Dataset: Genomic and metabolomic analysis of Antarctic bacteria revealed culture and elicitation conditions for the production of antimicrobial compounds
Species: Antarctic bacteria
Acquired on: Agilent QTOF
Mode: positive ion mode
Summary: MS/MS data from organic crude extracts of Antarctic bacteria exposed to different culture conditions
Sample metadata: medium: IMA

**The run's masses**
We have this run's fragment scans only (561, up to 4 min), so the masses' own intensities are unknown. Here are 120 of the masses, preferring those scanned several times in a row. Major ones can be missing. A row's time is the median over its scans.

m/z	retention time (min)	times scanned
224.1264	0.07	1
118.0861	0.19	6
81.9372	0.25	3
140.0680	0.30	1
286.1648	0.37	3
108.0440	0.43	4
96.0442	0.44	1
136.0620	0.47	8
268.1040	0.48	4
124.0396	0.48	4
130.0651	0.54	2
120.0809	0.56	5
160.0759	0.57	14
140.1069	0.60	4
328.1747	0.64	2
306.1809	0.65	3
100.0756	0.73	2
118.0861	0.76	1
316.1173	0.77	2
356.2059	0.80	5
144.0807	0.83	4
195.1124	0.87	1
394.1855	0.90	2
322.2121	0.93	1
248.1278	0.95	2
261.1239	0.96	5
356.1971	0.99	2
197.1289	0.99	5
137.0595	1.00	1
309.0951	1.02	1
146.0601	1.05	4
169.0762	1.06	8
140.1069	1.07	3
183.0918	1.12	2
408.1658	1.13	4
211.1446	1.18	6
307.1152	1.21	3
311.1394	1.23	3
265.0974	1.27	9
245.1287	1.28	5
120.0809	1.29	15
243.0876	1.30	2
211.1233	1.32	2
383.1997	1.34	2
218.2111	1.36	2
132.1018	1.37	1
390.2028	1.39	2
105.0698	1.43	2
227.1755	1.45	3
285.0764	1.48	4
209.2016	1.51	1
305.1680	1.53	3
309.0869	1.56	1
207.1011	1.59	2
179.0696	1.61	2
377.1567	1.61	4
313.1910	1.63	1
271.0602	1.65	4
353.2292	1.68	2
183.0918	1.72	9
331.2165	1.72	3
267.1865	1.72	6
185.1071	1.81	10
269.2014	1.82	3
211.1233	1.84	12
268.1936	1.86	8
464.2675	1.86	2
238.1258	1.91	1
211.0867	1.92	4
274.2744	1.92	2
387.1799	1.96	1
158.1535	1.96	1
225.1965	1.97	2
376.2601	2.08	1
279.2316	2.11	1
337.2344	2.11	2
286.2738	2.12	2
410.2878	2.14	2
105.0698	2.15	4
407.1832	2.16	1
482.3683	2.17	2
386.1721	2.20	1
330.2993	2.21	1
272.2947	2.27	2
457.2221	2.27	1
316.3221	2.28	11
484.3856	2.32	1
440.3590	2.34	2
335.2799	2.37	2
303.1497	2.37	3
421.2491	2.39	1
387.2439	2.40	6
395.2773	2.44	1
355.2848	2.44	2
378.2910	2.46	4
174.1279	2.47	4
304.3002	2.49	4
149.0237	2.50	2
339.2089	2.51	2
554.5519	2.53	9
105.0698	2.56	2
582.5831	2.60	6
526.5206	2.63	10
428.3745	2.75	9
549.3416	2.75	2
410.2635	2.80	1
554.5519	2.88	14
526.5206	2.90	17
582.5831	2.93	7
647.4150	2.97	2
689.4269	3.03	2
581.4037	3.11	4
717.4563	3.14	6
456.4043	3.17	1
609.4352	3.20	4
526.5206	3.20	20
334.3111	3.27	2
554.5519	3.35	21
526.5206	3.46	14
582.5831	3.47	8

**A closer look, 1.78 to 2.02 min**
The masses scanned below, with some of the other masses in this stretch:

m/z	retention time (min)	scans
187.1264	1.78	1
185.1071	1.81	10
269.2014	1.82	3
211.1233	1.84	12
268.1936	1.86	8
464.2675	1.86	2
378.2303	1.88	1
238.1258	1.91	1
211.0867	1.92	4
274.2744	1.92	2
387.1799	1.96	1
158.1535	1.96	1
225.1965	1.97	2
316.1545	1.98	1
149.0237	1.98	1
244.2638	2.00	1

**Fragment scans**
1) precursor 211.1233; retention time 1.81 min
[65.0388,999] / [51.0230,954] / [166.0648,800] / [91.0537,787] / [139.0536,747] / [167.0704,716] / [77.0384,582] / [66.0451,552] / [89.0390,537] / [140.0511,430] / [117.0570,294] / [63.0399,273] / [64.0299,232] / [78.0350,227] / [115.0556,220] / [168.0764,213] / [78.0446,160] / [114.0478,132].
Mass differences fit C2H7N to 166.0648. C14H15N2+; most likely C14H14N2 as [M+H]+. No structure assigned. (p = 0.88).
Structure candidates for C14H14N2 [M+H]+, most likely first: N,N-diphenylaziridin-1-amine, c1ccc(N(c2ccccc2)N2CC2)cc1: 0.07; 2-ethenyl-1,1-diphenylhydrazine, C=CNN(c1ccccc1)c1ccccc1: 0.05; something else: 0.88

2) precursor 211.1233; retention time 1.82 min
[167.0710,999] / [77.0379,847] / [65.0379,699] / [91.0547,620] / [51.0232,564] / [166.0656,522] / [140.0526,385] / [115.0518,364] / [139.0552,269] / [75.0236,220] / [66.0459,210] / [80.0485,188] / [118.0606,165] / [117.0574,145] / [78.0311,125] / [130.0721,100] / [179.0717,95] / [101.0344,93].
Mass differences fit C2H7N to 166.0656. C14H15N2+; most likely C14H14N2 as [M+H]+. No structure assigned. (p = 0.88).
Structure candidates for C14H14N2 [M+H]+, most likely first: N,N-diphenylaziridin-1-amine, c1ccc(N(c2ccccc2)N2CC2)cc1: 0.07; 2-ethenyl-1,1-diphenylhydrazine, C=CNN(c1ccccc1)c1ccccc1: 0.05; something else: 0.88

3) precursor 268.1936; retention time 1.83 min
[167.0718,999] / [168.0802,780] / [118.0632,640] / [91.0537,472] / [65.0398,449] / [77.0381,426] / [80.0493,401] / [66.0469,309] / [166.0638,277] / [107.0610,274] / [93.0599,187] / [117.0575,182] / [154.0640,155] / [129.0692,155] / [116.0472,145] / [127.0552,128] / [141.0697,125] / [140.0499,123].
Small ions: 65.0398 C5H5+.

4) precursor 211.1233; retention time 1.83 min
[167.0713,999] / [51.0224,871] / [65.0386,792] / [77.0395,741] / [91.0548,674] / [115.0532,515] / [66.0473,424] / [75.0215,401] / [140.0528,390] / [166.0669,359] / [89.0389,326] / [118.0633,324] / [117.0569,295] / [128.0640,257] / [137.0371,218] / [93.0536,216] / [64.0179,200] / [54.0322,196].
Mass differences fit C2H7N to 166.0669. C14H15N2+; most likely C14H14N2 as [M+H]+. No structure assigned. (p = 0.87).
Structure candidates for C14H14N2 [M+H]+, most likely first: N,N-diphenylaziridin-1-amine, c1ccc(N(c2ccccc2)N2CC2)cc1: 0.07; 2-ethenyl-1,1-diphenylhydrazine, C=CNN(c1ccccc1)c1ccccc1: 0.05; something else: 0.88

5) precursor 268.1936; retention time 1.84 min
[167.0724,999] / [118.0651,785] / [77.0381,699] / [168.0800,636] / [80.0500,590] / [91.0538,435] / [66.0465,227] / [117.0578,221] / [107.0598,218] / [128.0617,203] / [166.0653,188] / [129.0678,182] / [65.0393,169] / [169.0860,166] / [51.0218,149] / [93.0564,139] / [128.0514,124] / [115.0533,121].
Small ions: 80.0500 C5H6N+, 65.0393 C5H5+.

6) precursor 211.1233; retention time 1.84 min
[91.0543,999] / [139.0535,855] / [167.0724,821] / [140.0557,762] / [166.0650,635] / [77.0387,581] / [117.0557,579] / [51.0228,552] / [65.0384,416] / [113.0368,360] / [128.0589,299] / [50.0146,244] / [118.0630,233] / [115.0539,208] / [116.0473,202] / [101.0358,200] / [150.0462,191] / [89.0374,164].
Composition C14H15N2+; not identified further. (p = 1.00)

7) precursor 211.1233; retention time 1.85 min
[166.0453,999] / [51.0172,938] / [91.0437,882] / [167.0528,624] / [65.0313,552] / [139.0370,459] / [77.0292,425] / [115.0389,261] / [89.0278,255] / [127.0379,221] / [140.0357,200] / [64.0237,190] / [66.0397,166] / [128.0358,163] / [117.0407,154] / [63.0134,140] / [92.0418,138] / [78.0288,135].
Composition C14H15N2+; not identified further. A better scan would help confirm this. Much of the strong signal is not assigned to this ion.

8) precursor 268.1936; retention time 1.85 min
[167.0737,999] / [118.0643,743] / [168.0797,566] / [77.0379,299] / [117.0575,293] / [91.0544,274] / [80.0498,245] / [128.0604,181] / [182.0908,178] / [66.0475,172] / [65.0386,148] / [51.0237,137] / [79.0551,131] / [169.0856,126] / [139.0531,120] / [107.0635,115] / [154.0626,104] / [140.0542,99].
Small ions: 91.0544 C7H7+, 80.0498 C5H6N+, 79.0551 C6H7+, 65.0386 C5H5+, 51.0237 C4H3+.

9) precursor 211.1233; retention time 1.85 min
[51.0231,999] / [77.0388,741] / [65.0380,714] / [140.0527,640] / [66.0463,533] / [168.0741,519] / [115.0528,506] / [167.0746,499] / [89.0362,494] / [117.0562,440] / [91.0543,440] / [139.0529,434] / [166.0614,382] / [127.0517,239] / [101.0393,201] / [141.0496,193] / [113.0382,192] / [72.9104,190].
C14H15N2+; most likely C14H14N2 as [M+H]+. No structure assigned. (p = 0.88).
Structure candidates for C14H14N2 [M+H]+, most likely first: N,N-diphenylaziridin-1-amine, c1ccc(N(c2ccccc2)N2CC2)cc1: 0.07; 2-ethenyl-1,1-diphenylhydrazine, C=CNN(c1ccccc1)c1ccccc1: 0.05; something else: 0.88

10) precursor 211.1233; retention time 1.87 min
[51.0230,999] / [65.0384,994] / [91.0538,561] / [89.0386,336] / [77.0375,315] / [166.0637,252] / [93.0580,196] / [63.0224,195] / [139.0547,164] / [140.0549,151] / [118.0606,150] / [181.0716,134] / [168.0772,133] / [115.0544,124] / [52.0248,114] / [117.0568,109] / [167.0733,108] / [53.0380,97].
C14H15N2+; most likely C14H14N2 as [M+H]+. No structure assigned. (p = 0.86).
Structure candidates for C14H14N2 [M+H]+, most likely first: N,N-diphenylaziridin-1-amine, c1ccc(N(c2ccccc2)N2CC2)cc1: 0.07; 2-ethenyl-1,1-diphenylhydrazine, C=CNN(c1ccccc1)c1ccccc1: 0.05; something else: 0.88

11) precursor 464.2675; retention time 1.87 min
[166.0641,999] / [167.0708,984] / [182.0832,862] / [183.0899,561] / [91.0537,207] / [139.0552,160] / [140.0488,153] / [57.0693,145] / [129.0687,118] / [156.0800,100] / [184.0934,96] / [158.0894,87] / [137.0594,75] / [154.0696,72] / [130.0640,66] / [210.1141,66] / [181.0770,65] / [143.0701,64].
Small ions: 57.0693 C4H9+.

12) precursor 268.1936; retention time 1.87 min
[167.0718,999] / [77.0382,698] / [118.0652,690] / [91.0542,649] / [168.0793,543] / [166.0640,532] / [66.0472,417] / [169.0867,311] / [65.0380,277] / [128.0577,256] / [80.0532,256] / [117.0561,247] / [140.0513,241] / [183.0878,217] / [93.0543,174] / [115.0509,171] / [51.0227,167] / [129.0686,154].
Small ions: 93.0543 C3H9O3+.

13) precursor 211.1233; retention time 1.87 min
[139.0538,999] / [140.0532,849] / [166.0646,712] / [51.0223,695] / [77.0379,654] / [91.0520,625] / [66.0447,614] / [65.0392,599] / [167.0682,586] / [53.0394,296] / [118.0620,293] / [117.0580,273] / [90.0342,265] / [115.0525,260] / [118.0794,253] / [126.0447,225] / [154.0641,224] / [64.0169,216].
Mass differences fit C2H7N to 166.0646. C14H15N2+; most likely C14H14N2 as [M+H]+. No structure assigned. (p = 0.86).
Structure candidates for C14H14N2 [M+H]+, most likely first: N,N-diphenylaziridin-1-amine, c1ccc(N(c2ccccc2)N2CC2)cc1: 0.07; 2-ethenyl-1,1-diphenylhydrazine, C=CNN(c1ccccc1)c1ccccc1: 0.05; something else: 0.88

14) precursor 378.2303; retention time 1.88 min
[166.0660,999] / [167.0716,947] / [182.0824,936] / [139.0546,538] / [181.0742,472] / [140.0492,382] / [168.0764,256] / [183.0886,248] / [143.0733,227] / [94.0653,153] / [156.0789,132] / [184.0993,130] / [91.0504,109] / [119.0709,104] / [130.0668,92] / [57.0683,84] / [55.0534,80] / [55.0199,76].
Small ions: 94.0653 C6H8N+, 57.0683 C4H9+, 55.0534 C4H7+.

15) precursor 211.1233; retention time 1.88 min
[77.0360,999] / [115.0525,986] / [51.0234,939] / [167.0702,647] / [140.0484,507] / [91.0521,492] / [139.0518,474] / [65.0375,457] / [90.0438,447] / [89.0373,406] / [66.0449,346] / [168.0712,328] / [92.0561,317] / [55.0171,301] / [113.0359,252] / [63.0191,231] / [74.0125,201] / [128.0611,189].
Composition C14H15N2+; not identified further. A better scan would help confirm this. Much of the strong signal is not assigned to this ion.

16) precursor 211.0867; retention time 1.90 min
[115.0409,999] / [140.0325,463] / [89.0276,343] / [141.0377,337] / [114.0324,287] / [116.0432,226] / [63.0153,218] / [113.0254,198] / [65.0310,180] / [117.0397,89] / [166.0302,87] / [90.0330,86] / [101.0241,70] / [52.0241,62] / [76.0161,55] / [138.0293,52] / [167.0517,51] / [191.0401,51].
Best ion formula, uncertain: C13H11N2O+. A better scan would help confirm this. Much of the strong signal is not assigned to this ion.

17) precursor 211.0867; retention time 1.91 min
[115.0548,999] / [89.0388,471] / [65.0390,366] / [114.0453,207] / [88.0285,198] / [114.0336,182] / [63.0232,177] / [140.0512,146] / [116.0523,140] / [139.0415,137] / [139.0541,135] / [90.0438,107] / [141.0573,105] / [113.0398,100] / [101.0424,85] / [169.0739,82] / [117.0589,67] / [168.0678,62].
C13H11N2O+; most likely C13H10N2O as [M+H]+. No structure assigned. A better scan would help confirm this. (p = 0.82)

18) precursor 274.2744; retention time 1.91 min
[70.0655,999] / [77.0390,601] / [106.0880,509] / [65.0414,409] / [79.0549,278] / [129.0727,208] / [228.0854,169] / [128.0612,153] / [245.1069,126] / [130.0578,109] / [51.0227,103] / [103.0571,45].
Composition C16H36NO2+; not identified further. A better scan would help confirm this.

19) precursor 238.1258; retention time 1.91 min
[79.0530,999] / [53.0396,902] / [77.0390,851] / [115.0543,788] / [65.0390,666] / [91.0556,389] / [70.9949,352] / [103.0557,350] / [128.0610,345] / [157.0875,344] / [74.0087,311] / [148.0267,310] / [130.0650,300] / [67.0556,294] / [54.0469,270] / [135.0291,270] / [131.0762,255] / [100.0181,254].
Small ions: 77.0390 C6H5+, 67.0556 C5H7+, 65.0390 C5H5+, 53.0396 C4H5+. Ranked ion formulas (unconfirmed): C13H20NOS+ 0.72. Top candidate: [M+H]+ of C13H19NOS.

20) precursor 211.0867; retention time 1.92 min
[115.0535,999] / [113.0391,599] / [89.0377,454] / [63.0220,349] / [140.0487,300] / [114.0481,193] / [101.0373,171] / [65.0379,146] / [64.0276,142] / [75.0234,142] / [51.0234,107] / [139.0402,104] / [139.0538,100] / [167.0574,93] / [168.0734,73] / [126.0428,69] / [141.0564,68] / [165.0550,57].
C13H11N2O+; most likely C13H10N2O as [M+H]+. No structure assigned. (p = 0.84)

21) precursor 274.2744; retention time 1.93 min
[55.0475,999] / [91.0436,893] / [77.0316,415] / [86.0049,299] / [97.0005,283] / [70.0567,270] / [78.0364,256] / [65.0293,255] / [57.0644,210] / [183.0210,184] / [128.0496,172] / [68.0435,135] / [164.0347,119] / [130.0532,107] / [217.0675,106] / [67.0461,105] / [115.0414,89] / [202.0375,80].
Best ion formula, uncertain: C16H36NO2+. A better scan would help confirm this. Much of the strong signal is not assigned to this ion.

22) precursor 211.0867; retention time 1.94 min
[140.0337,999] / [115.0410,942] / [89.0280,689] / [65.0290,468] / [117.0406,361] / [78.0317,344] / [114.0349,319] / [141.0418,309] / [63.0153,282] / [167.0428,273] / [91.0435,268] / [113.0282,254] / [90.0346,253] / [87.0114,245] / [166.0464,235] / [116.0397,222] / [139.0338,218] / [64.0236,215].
Best ion formula, uncertain: C13H11N2O+. A better scan would help confirm this. Much of the strong signal is not assigned to this ion.

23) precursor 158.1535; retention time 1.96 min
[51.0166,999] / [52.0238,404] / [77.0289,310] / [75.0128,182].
Best ion formula, uncertain: C9H20NO+. Much of the strong signal is not assigned to this ion.

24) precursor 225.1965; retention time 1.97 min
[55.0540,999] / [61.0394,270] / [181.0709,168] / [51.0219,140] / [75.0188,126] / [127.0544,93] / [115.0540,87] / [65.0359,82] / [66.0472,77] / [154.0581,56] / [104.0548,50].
[M+H]+ of C13H24N2O, probably Dicyclohexylurea, O=C(NC1CCCCC1)NC1CCCCC1. (p = 0.82).
Structure candidates for C13H24N2O [M+H]+, most likely first: Dicyclohexylurea, O=C(NC1CCCCC1)NC1CCCCC1: 0.82; something else: 0.18

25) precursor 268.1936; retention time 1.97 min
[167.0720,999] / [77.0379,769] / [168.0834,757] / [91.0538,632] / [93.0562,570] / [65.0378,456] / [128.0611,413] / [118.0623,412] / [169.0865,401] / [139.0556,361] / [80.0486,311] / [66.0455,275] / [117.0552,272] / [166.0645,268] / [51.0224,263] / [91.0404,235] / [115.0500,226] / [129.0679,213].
Not annotated.

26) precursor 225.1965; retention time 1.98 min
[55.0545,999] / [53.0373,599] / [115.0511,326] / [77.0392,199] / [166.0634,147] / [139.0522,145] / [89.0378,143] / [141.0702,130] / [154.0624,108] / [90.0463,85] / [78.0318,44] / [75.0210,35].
C13H25N2O+; most likely C13H24N2O as [M+H]+. No structure assigned. A better scan would help confirm this. (p = 0.76).
Structure candidates for C13H24N2O [M+H]+, most likely first: Dicyclohexylurea, O=C(NC1CCCCC1)NC1CCCCC1: 0.31; something else: 0.69

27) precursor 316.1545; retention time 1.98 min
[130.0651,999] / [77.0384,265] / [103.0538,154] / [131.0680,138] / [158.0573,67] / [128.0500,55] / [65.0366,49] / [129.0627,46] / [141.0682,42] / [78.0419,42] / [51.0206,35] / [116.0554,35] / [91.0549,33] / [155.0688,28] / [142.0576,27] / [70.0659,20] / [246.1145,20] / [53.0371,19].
Best ion formula, uncertain: C18H22NO4+. (p = 0.56).
Structure candidates for C18H21NO4 [M+H]+, most likely first: Talibegron, O=C(O)Cc1ccc(OCCNCC(O)c2ccccc2)cc1: 0.34; something else: 0.66

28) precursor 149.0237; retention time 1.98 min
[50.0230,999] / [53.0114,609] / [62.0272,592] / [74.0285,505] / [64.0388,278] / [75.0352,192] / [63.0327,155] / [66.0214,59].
Best ion formula, uncertain: C8H5O3+. Much of the strong signal is not assigned to this ion.

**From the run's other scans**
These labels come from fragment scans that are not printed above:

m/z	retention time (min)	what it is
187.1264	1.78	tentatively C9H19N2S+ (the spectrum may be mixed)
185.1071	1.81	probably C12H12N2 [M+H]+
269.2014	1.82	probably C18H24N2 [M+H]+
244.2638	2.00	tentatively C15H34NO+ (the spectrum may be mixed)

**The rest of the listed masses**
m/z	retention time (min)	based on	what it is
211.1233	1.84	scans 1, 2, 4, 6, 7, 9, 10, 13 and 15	probably C14H14N2 [M+H]+
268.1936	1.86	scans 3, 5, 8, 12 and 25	unlabelled
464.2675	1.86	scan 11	unlabelled
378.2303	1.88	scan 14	unlabelled
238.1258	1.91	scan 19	unlabelled
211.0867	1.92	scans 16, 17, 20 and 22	probably C13H10N2O [M+H]+
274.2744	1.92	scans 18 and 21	probably C16H36NO2+
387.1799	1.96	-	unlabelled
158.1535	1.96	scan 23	tentatively C9H20NO+ (the spectrum may be mixed)
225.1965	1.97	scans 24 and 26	likely Dicyclohexylurea, C13H24N2O [M+H]+, usually a lab contaminant
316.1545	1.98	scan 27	tentatively C18H22NO4+
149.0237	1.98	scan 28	tentatively C8H5O3+ (the spectrum may be mixed)